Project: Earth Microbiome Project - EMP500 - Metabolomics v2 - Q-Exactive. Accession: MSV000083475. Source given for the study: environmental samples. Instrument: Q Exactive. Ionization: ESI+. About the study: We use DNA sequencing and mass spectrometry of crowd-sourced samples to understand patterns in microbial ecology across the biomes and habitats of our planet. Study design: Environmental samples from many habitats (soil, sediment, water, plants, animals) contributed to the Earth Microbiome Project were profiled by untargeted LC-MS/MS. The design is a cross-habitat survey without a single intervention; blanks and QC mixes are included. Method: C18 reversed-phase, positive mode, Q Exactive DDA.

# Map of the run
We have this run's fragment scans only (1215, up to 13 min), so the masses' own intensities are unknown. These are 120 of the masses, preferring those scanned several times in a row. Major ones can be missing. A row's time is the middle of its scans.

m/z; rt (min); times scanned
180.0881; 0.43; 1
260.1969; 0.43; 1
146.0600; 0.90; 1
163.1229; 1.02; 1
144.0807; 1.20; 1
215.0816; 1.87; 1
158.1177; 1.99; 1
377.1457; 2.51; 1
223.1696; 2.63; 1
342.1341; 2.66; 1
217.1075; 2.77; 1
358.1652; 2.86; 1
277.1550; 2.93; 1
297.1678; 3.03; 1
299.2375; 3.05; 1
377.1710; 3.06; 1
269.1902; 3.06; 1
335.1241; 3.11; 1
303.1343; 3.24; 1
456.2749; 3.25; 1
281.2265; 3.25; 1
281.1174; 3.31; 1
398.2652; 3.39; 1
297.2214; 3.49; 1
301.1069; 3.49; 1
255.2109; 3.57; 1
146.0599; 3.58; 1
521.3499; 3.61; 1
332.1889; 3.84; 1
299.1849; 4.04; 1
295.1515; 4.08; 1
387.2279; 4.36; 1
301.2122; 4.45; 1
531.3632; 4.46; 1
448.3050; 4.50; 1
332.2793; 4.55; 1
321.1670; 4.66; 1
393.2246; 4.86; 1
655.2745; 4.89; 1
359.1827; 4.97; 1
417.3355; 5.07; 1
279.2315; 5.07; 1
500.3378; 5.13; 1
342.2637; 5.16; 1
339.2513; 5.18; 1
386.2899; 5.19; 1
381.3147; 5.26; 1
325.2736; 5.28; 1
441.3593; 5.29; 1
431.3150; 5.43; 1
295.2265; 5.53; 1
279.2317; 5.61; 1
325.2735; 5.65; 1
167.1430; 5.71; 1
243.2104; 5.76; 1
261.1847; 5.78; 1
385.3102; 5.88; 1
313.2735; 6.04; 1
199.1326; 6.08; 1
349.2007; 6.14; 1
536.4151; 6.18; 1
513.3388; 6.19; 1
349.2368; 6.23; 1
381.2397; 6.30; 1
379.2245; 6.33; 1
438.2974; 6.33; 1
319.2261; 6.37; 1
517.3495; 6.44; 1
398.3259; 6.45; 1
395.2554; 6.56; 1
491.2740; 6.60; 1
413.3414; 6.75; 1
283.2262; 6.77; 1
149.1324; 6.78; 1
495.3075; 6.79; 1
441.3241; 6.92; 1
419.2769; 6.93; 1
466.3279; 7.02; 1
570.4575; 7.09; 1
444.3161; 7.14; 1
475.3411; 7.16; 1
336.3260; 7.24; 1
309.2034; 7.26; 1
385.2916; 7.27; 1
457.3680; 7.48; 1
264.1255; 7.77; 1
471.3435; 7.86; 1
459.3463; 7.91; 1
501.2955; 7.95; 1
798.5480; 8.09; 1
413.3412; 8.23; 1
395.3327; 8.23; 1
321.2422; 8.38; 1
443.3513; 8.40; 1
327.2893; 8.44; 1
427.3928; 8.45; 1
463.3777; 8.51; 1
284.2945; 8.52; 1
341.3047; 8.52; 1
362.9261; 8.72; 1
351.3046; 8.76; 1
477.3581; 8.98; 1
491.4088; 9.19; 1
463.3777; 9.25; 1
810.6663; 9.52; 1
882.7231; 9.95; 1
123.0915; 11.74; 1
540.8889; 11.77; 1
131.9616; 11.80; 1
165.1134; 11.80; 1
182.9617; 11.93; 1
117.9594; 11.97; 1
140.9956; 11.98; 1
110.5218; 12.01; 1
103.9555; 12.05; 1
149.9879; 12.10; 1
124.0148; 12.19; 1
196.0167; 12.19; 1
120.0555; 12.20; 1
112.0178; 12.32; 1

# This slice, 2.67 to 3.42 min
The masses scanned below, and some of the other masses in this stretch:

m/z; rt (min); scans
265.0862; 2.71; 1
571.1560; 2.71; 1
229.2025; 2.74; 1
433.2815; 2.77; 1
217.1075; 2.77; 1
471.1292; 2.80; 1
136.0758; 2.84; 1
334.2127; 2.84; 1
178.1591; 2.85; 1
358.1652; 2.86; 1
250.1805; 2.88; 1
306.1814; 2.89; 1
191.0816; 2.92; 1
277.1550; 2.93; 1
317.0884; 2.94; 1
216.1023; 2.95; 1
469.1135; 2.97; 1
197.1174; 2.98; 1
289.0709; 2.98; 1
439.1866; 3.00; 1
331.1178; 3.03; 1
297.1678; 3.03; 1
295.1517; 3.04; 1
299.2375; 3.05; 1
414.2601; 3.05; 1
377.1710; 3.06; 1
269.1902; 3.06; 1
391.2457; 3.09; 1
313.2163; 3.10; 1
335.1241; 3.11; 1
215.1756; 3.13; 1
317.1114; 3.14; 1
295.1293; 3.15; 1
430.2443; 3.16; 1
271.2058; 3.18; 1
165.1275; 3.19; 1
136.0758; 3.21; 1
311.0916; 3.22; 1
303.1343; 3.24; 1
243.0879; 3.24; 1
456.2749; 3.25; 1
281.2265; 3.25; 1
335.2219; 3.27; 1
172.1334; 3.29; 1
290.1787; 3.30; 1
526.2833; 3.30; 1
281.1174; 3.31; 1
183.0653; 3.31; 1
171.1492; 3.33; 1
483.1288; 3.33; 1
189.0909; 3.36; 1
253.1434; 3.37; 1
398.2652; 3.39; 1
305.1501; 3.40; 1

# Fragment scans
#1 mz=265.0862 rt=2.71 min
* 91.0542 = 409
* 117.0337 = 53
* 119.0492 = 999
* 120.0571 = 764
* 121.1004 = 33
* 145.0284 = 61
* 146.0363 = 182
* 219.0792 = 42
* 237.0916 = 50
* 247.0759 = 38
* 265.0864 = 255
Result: Composition C17H13O3+; not identified further.
Peak assignments:
91.0542 = C7H7+
117.0337 = C8H5O+
119.0492 = C8H7O+
120.0571 = C8H8O+•
145.0284 = C9H5O2+
146.0363 = C9H6O2+•
237.0916 = C16H13O2+ (CO lost)
265.0864 = C17H13O3+ precursor

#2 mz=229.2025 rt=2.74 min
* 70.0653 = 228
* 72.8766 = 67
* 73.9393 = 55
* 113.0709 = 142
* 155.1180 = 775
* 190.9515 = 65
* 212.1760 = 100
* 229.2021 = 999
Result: C11H25N4O+; most likely C11H24N4O as [M+H]+. No structure assigned.
Structure candidates for C11H24N4O [M+H]+, most likely first:
NCCCNCCCCN1CCCNC1=O (in silico) 0.15
N-(3-aminopropyl)-N'-(3-isocyanatopropyl)butane-1,4-diamine, NCCCNCCCCNCCCN=C=O 0.03
something else 0.82
Peak assignments:
70.0653 = C4H8N+
113.0709 = C5H9N2O+
155.1180 = C8H15N2O+ (C3H10N2 lost)
212.1760 = C11H22N3O+ (NH3 lost)
229.2021 = C11H25N4O+ precursor

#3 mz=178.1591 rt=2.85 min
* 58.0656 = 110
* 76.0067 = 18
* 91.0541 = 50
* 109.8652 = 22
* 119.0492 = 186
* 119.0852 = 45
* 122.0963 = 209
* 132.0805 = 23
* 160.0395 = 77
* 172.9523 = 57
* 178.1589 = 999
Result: Composition C12H20N+; not identified further.
Peak assignments:
58.0656 = C3H8N+
91.0541 = C7H7+ (C5H13N lost)
119.0852 = C9H11+ (C3H9N lost)
122.0963 = C8H12N+ (C4H8 lost)
178.1589 = C12H20N+ precursor

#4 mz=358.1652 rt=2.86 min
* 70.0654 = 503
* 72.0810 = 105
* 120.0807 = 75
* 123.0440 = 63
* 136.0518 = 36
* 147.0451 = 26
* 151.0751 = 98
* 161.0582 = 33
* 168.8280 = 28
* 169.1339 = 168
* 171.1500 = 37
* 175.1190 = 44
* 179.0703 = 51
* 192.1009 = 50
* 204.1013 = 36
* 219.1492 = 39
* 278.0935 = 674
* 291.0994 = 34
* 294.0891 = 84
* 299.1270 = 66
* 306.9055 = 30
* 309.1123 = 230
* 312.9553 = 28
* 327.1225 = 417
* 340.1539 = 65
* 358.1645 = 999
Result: Composition C20H24NO5+; not identified further.
Peak assignments:
70.0654 = C4H8N+
72.0810 = C4H10N+
120.0807 = C8H10N+
123.0440 = C7H7O2+
151.0751 = C9H11O2+
179.0703 = C10H11O3+
192.1009 = C11H14NO2+
204.1013 = C12H14NO2+
278.0935 = C18H14O3+•
294.0891 = C18H14O4+•
299.1270 = C18H19O4+ (C2H5NO lost)
309.1123 = C19H17O4+
327.1225 = C19H19O5+ (CH5N lost)
340.1539 = C20H22NO4+ (H2O lost)
358.1645 = C20H24NO5+ precursor

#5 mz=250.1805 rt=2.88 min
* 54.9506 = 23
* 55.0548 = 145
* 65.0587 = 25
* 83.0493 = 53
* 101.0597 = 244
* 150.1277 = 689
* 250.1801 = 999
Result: Composition C15H24NO2+; not identified further.
Peak assignments:
55.0548 = C4H7+
83.0493 = C5H7O+
101.0597 = C5H9O2+
150.1277 = C10H16N+
250.1801 = C15H24NO2+ precursor

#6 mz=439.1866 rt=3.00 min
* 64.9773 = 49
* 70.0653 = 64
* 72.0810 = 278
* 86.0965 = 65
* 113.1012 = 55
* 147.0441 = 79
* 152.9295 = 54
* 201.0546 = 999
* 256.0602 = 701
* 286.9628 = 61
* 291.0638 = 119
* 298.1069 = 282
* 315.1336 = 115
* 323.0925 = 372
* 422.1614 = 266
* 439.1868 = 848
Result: C24H27N2O6+; most likely C24H26N2O6 as [M+H]+. No structure assigned.
Peak assignments:
70.0653 = C4H8N+
72.0810 = C4H10N+
86.0965 = C5H12N+
147.0441 = C9H7O2+
201.0546 = C12H9O3+
256.0602 = C14H10NO4+
298.1069 = C17H16NO4+
315.1336 = C17H19N2O4+
439.1868 = C24H27N2O6+ precursor

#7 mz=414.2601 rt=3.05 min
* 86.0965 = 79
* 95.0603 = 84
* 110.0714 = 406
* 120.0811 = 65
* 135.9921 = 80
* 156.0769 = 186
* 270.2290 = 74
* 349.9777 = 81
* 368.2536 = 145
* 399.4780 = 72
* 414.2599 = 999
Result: Tentative composition C20H36N3O6+.
Peak assignments:
86.0965 = C5H12N+
95.0603 = C5H7N2+
110.0714 = C5H8N3+
120.0811 = C8H10N+
156.0769 = C6H10N3O2+
368.2536 = C19H34N3O4+ (CH2O2 lost)
414.2599 = C20H36N3O6+ precursor

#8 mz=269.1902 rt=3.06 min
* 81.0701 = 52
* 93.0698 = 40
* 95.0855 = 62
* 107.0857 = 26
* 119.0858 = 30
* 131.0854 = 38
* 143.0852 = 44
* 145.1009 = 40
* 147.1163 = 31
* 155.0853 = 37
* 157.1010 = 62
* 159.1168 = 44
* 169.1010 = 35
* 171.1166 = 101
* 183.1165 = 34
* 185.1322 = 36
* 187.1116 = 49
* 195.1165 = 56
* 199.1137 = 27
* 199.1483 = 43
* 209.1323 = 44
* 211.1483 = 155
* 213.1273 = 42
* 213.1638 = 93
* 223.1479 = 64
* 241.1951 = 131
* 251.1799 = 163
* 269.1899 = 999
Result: Composition C19H25O+; not identified further.
Peak assignments:
81.0701 = C6H9+
93.0698 = C7H9+
95.0855 = C7H11+
107.0857 = C8H11+
119.0858 = C9H11+
131.0854 = C10H11+
143.0852 = C11H11+
145.1009 = C11H13+
147.1163 = C11H15+
155.0853 = C12H11+
157.1010 = C12H13+
159.1168 = C12H15+
169.1010 = C13H13+
171.1166 = C13H15+ (C6H10O lost)
183.1165 = C14H15+ (C5H10O lost)
185.1322 = C14H17+ (C5H8O lost)
187.1116 = C13H15O+ (C6H10 lost)
195.1165 = C15H15+ (C4H10O lost)
199.1483 = C15H19+ (C4H6O lost)
209.1323 = C16H17+ (C3H8O lost)
211.1483 = C16H19+ (C3H6O lost)
213.1273 = C15H17O+ (C4H8 lost)
213.1638 = C16H21+ (C3H4O lost)
223.1479 = C17H19+ (C2H6O lost)
241.1951 = C18H25+ (CO lost)
251.1799 = C19H23+ (H2O lost)
269.1899 = C19H25O+ precursor

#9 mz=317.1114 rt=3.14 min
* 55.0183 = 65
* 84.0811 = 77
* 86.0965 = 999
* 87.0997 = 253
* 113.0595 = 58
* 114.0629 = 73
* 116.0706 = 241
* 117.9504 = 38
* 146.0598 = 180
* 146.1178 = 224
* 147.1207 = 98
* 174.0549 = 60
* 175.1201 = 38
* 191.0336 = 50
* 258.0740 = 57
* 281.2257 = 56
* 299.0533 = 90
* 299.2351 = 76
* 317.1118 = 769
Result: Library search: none. No formula scored well. By mass alone: 146.1178 C7H16NO2+, 116.0706 C5H10NO2+, 113.0595 C6H9O2+, 86.0965 C5H12N+, 84.0811 C5H10N+, 55.0183 C3H3O+. Commonly read as 86.0965 (leucine or isoleucine immonium), though other structures fit.

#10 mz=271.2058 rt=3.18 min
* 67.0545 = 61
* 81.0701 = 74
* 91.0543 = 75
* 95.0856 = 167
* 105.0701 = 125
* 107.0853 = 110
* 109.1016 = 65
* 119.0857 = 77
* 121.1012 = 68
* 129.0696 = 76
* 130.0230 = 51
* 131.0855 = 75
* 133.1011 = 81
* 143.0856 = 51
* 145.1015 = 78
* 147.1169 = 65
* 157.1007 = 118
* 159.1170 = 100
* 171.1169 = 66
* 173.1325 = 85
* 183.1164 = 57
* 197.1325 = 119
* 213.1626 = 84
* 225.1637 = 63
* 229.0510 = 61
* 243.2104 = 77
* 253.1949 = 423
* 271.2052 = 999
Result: Composition C19H27O+; not identified further.
Peak assignments:
67.0545 = C5H7+
81.0701 = C6H9+
91.0543 = C7H7+
95.0856 = C7H11+
105.0701 = C8H9+
107.0853 = C8H11+
109.1016 = C8H13+
119.0857 = C9H11+
121.1012 = C9H13+
129.0696 = C10H9+
131.0855 = C10H11+
133.1011 = C10H13+
143.0856 = C11H11+
145.1015 = C11H13+
147.1169 = C11H15+
157.1007 = C12H13+
159.1170 = C12H15+
171.1169 = C13H15+
173.1325 = C13H17+ (C6H10O lost)
183.1164 = C14H15+ (C5H12O lost)
197.1325 = C15H17+ (C4H10O lost)
225.1637 = C17H21+ (C2H6O lost)
243.2104 = C18H27+ (CO lost)
253.1949 = C19H25+ (H2O lost)
271.2052 = C19H27O+ precursor

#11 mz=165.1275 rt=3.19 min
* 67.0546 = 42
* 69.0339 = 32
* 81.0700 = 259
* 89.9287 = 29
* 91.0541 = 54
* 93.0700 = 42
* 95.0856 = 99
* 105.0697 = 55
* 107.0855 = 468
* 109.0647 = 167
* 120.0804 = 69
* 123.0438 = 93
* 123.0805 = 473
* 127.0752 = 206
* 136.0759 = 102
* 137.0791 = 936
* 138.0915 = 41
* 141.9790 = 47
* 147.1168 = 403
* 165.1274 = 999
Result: Composition C11H17O+; not identified further.
Peak assignments:
67.0546 = C5H7+ (C6H10O lost)
81.0700 = C6H9+ (C5H8O lost)
91.0541 = C7H7+ (C4H10O lost)
93.0700 = C7H9+ (C4H8O lost)
95.0856 = C7H11+ (C4H6O lost)
105.0697 = C8H9+ (C3H8O lost)
107.0855 = C8H11+ (C3H6O lost)
109.0647 = C7H9O+ (C4H8 lost)
123.0805 = C8H11O+ (C3H6 lost)
147.1168 = C11H15+ (H2O lost)
165.1274 = C11H17O+ precursor

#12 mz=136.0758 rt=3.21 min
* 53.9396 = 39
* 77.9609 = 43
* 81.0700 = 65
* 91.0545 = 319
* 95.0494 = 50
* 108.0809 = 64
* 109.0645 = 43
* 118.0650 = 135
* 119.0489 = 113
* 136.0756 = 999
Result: Composition C8H10NO+; not identified further.
Peak assignments:
81.0700 = C6H9+ (C2HNO lost)
91.0545 = C7H7+ (CH3NO lost)
95.0494 = C6H7O+ (C2H3N lost)
108.0809 = C7H10N+ (CO lost)
109.0645 = C7H9O+ (HCN lost)
118.0650 = C8H8N+ (H2O lost)
119.0489 = C8H7O+ (NH3 lost)
136.0756 = C8H10NO+ precursor

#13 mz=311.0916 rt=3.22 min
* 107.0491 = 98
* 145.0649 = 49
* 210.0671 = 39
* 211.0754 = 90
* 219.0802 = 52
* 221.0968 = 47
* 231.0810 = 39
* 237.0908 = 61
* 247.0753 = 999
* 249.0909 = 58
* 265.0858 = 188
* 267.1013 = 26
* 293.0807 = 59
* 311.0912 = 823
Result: C18H15O5+; most likely C18H14O5 as [M+H]+. No structure assigned.
Peak assignments:
107.0491 = C7H7O+
145.0649 = C10H9O+
211.0754 = C14H11O2+
219.0802 = C16H11O+ (C2H4O4 lost)
221.0968 = C16H13O+ (C2H2O4 lost)
237.0908 = C16H13O2+ (C2H2O3 lost)
247.0753 = C17H11O2+ (CH2O2 + H2O lost)
249.0909 = C17H13O2+ (CH2O3 lost)
265.0858 = C17H13O3+ (CH2O2 lost)
293.0807 = C18H13O4+ (H2O lost)
311.0912 = C18H15O5+ precursor

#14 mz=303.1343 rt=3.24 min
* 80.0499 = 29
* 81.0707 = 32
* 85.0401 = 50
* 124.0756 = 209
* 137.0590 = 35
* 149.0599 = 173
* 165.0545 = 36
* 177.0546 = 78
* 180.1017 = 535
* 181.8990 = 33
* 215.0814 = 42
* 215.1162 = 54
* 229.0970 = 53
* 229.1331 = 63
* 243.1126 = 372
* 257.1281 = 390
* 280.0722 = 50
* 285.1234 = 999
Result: Tentative composition C16H19N2O4+.
Peak assignments:
85.0401 = C3H5N2O+
124.0756 = C7H10NO+
149.0599 = C9H9O2+
177.0546 = C10H9O3+
180.1017 = C10H14NO2+
215.0814 = C12H11N2O2+ (C4H8O2 lost)
229.0970 = C13H13N2O2+ (C3H6O2 lost)
229.1331 = C14H17N2O+ (C2H2O3 lost)
243.1126 = C14H15N2O2+ (C2H4O2 lost)
257.1281 = C15H17N2O2+ (CH2O2 lost)
285.1234 = C16H17N2O3+ (H2O lost)

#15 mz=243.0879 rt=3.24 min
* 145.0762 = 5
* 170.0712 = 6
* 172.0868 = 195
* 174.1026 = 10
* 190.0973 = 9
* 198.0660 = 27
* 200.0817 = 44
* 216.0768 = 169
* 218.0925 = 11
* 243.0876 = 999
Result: [M+H]+, C12H10N4O2, Oc1nc(O)c2nc3cc(C)c(C)cc3nc2n1, lumichrome [level 2] A positional isomer or stereoisomer could give the same spectrum.
Peak assignments:
172.0868 = C10H10N3+ (C2HNO2 lost)
198.0660 = C11H8N3O+ (CH3NO lost)
200.0817 = C11H10N3O+ (HNCO lost)
216.0768 = C11H10N3O2+ (HCN lost)
243.0876 = C12H11N4O2+ precursor

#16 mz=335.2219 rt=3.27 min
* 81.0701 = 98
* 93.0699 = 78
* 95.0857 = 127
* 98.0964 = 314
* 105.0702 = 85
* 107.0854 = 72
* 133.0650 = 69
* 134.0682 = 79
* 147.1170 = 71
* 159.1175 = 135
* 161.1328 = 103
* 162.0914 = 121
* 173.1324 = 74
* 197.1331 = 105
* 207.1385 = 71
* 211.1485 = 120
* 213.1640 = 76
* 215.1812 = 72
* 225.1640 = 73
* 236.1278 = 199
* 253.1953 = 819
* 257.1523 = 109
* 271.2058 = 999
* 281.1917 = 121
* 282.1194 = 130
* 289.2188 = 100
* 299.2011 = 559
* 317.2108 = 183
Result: Composition C20H31O4+; not identified further.
Peak assignments:
81.0701 = C6H9+
93.0699 = C7H9+
95.0857 = C7H11+
105.0702 = C8H9+
107.0854 = C8H11+
133.0650 = C9H9O+
147.1170 = C11H15+
159.1175 = C12H15+
161.1328 = C12H17+
173.1324 = C13H17+
207.1385 = C13H19O2+
213.1640 = C16H21+
225.1640 = C17H21+
253.1953 = C19H25+
271.2058 = C19H27O+ (CH2O2 + H2O lost)
299.2011 = C20H27O2+ (2 H2O lost)
317.2108 = C20H29O3+ (H2O lost)

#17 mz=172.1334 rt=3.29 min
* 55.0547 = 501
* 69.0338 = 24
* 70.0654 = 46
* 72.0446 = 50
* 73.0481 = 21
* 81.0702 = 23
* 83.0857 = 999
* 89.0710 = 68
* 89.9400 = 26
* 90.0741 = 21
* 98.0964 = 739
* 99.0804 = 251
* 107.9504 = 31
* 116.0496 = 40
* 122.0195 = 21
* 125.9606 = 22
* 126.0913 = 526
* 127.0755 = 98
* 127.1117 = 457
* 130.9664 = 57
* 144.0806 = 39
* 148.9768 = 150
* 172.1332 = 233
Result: C9H18NO2+; most likely C9H17NO2 as [M+H]+. No structure assigned.
Peak assignments:
55.0547 = C4H7+
70.0654 = C4H8N+
72.0446 = C3H6NO+
83.0857 = C6H11+ (C3H7NO2 lost)
98.0964 = C6H12N+ (C3H6O2 lost)
99.0804 = C6H11O+ (C3H7NO lost)
126.0913 = C7H12NO+ (C2H6O lost)
127.0755 = C7H11O2+ (C2H7N lost)
127.1117 = C8H15O+ (CH3NO lost)
172.1332 = C9H18NO2+ precursor

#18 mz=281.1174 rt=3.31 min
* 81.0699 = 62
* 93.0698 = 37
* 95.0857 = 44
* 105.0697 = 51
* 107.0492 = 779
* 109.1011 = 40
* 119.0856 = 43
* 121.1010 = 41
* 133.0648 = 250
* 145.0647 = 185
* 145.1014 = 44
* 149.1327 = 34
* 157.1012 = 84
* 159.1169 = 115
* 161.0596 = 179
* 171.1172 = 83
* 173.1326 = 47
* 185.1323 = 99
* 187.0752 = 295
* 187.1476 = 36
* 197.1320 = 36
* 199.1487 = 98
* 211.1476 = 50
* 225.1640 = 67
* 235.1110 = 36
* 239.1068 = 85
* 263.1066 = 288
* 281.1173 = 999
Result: Composition C18H17O3+; not identified further.
Peak assignments:
81.0699 = C6H9+
93.0698 = C7H9+
95.0857 = C7H11+
105.0697 = C8H9+
107.0492 = C7H7O+
119.0856 = C9H11+
133.0648 = C9H9O+
145.0647 = C10H9O+
145.1014 = C11H13+
157.1012 = C12H13+
161.0596 = C10H9O2+
187.0752 = C12H11O2+ (C6H6O lost)
197.1320 = C15H17+ (C3O3 lost)
235.1110 = C17H15O+ (CH2O2 lost)
239.1068 = C16H15O2+ (C2H2O lost)
263.1066 = C18H15O2+ (H2O lost)
281.1173 = C18H17O3+ precursor

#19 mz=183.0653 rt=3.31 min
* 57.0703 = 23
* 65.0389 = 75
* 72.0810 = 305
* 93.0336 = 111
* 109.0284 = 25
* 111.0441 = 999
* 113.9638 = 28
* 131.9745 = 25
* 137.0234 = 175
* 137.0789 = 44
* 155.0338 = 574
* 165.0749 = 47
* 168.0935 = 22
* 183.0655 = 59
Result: [M+H]+ of C9H10O4; best candidate, uncertain: Ethyl 3,4-dihydroxybenzoate, CCOC(=O)c1ccc(O)c(O)c1.
Structure candidates for C9H10O4 [M+H]+, most likely first:
Ethyl 3,4-dihydroxybenzoate, CCOC(=O)c1ccc(O)c(O)c1 0.50
something else 0.50
Peak assignments:
65.0389 = C5H5+
93.0336 = C6H5O+ (C3H6O3 lost)
111.0441 = C6H7O2+ (C3H4O2 lost)
137.0234 = C7H5O3+ (C2H6O lost)
155.0338 = C7H7O4+ (C2H4 lost)
183.0655 = C9H11O4+ precursor

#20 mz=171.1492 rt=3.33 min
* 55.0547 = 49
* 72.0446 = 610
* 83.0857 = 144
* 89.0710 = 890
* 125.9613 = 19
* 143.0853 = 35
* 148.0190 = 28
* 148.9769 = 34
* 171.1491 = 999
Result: C9H19N2O+; most likely C9H18N2O as [M+H]+. No structure assigned.
Structure candidates for C9H18N2O [M+H]+, most likely first:
3-Cyclohexyl-1,1-dimethylurea, CN(C)C(=O)NC1CCCCC1 0.24
something else 0.76
Peak assignments:
55.0547 = C4H7+
72.0446 = C3H6NO+ (C6H13N lost)
83.0857 = C6H11+ (C3H8N2O lost)
89.0710 = C3H9N2O+ (C6H10 lost)
171.1491 = C9H19N2O+ precursor

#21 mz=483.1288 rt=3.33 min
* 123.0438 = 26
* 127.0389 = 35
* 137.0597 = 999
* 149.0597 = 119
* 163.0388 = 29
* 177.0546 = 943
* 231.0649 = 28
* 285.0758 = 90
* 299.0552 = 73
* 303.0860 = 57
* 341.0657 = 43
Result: C25H23O10+; most likely C25H22O10 as [M+H]+. No structure assigned.
Peak assignments:
137.0597 = C8H9O2+
149.0597 = C9H9O2+
177.0546 = C10H9O3+
285.0758 = C16H13O5+
299.0552 = C16H11O6+
303.0860 = C16H15O6+
341.0657 = C18H13O7+

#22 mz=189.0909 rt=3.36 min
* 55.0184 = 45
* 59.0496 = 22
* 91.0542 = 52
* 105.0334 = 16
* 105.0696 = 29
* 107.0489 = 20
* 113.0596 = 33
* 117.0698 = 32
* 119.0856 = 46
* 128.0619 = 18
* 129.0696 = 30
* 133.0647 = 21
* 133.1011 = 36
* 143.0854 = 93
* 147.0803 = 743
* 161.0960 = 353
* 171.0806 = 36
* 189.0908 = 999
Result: Composition C12H13O2+; not identified further.
Peak assignments:
55.0184 = C3H3O+
91.0542 = C7H7+ (C5H6O2 lost)
113.0596 = C6H9O2+ (C6H4 lost)
117.0698 = C9H9+ (C3H4O2 lost)
119.0856 = C9H11+ (C3H2O2 lost)
129.0696 = C10H9+ (C2H4O2 lost)
133.1011 = C10H13+ (C2O2 lost)
143.0854 = C11H11+ (CH2O2 lost)
147.0803 = C10H11O+ (C2H2O lost)
161.0960 = C11H13O+ (CO lost)
171.0806 = C12H11O+ (H2O lost)
189.0908 = C12H13O2+ precursor

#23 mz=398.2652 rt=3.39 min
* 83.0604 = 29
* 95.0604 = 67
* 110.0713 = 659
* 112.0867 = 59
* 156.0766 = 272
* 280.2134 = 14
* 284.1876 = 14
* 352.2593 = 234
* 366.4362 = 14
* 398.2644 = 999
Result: C20H36N3O5+; most likely C20H35N3O5 as [M+H]+. No structure assigned.
Peak assignments:
83.0604 = C4H7N2+
95.0604 = C5H7N2+
110.0713 = C5H8N3+
112.0867 = C5H10N3+
156.0766 = C6H10N3O2+
352.2593 = C19H34N3O3+ (CH2O2 lost)
398.2644 = C20H36N3O5+ precursor

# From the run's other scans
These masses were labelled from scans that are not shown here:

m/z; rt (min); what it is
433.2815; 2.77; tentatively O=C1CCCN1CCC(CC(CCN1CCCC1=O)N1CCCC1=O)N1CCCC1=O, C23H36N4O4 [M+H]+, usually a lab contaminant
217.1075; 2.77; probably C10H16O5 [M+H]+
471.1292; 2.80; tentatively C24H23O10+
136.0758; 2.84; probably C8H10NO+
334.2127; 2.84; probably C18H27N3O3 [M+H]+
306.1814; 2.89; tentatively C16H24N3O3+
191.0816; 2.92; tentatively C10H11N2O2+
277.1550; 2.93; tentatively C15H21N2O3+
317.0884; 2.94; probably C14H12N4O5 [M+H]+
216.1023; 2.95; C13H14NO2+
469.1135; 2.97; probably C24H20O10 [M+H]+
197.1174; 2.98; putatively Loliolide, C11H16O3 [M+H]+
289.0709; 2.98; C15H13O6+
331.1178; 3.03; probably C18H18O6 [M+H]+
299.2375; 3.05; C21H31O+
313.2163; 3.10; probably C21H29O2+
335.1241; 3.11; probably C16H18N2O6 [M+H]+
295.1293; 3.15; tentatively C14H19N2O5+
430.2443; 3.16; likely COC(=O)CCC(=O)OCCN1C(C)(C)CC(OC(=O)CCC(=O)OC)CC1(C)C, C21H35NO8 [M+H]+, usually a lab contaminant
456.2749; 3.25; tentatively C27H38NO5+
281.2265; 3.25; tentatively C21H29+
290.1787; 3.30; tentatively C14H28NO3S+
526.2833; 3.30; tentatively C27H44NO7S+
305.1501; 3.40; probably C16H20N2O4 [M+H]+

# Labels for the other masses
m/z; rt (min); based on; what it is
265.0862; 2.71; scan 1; C17H13O3+
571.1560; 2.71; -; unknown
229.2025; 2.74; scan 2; probably C11H24N4O [M+H]+
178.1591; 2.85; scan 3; C12H20N+
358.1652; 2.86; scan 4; C20H24NO5+
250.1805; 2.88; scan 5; C15H24NO2+
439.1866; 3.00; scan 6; probably C24H26N2O6 [M+H]+
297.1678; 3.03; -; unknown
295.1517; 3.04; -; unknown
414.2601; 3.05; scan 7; tentatively C20H36N3O6+
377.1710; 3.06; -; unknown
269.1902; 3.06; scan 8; C19H25O+
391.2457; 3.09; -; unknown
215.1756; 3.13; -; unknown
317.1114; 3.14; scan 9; unknown
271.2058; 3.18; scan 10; C19H27O+
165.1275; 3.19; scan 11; C11H17O+
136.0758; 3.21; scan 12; C8H10NO+
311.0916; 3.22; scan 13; probably C18H14O5 [M+H]+
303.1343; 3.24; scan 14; tentatively C16H19N2O4+
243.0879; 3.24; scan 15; putatively lumichrome, C12H10N4O2 [M+H]+
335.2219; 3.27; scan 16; C20H31O4+
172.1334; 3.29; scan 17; probably C9H17NO2 [M+H]+
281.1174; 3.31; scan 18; C18H17O3+
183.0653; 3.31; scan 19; tentatively Ethyl 3,4-dihydroxybenzoate, C9H10O4 [M+H]+
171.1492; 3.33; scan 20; probably C9H18N2O [M+H]+
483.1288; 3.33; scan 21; probably C25H22O10 [M+H]+
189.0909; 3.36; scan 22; C12H13O2+
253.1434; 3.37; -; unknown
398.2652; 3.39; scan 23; probably C20H35N3O5 [M+H]+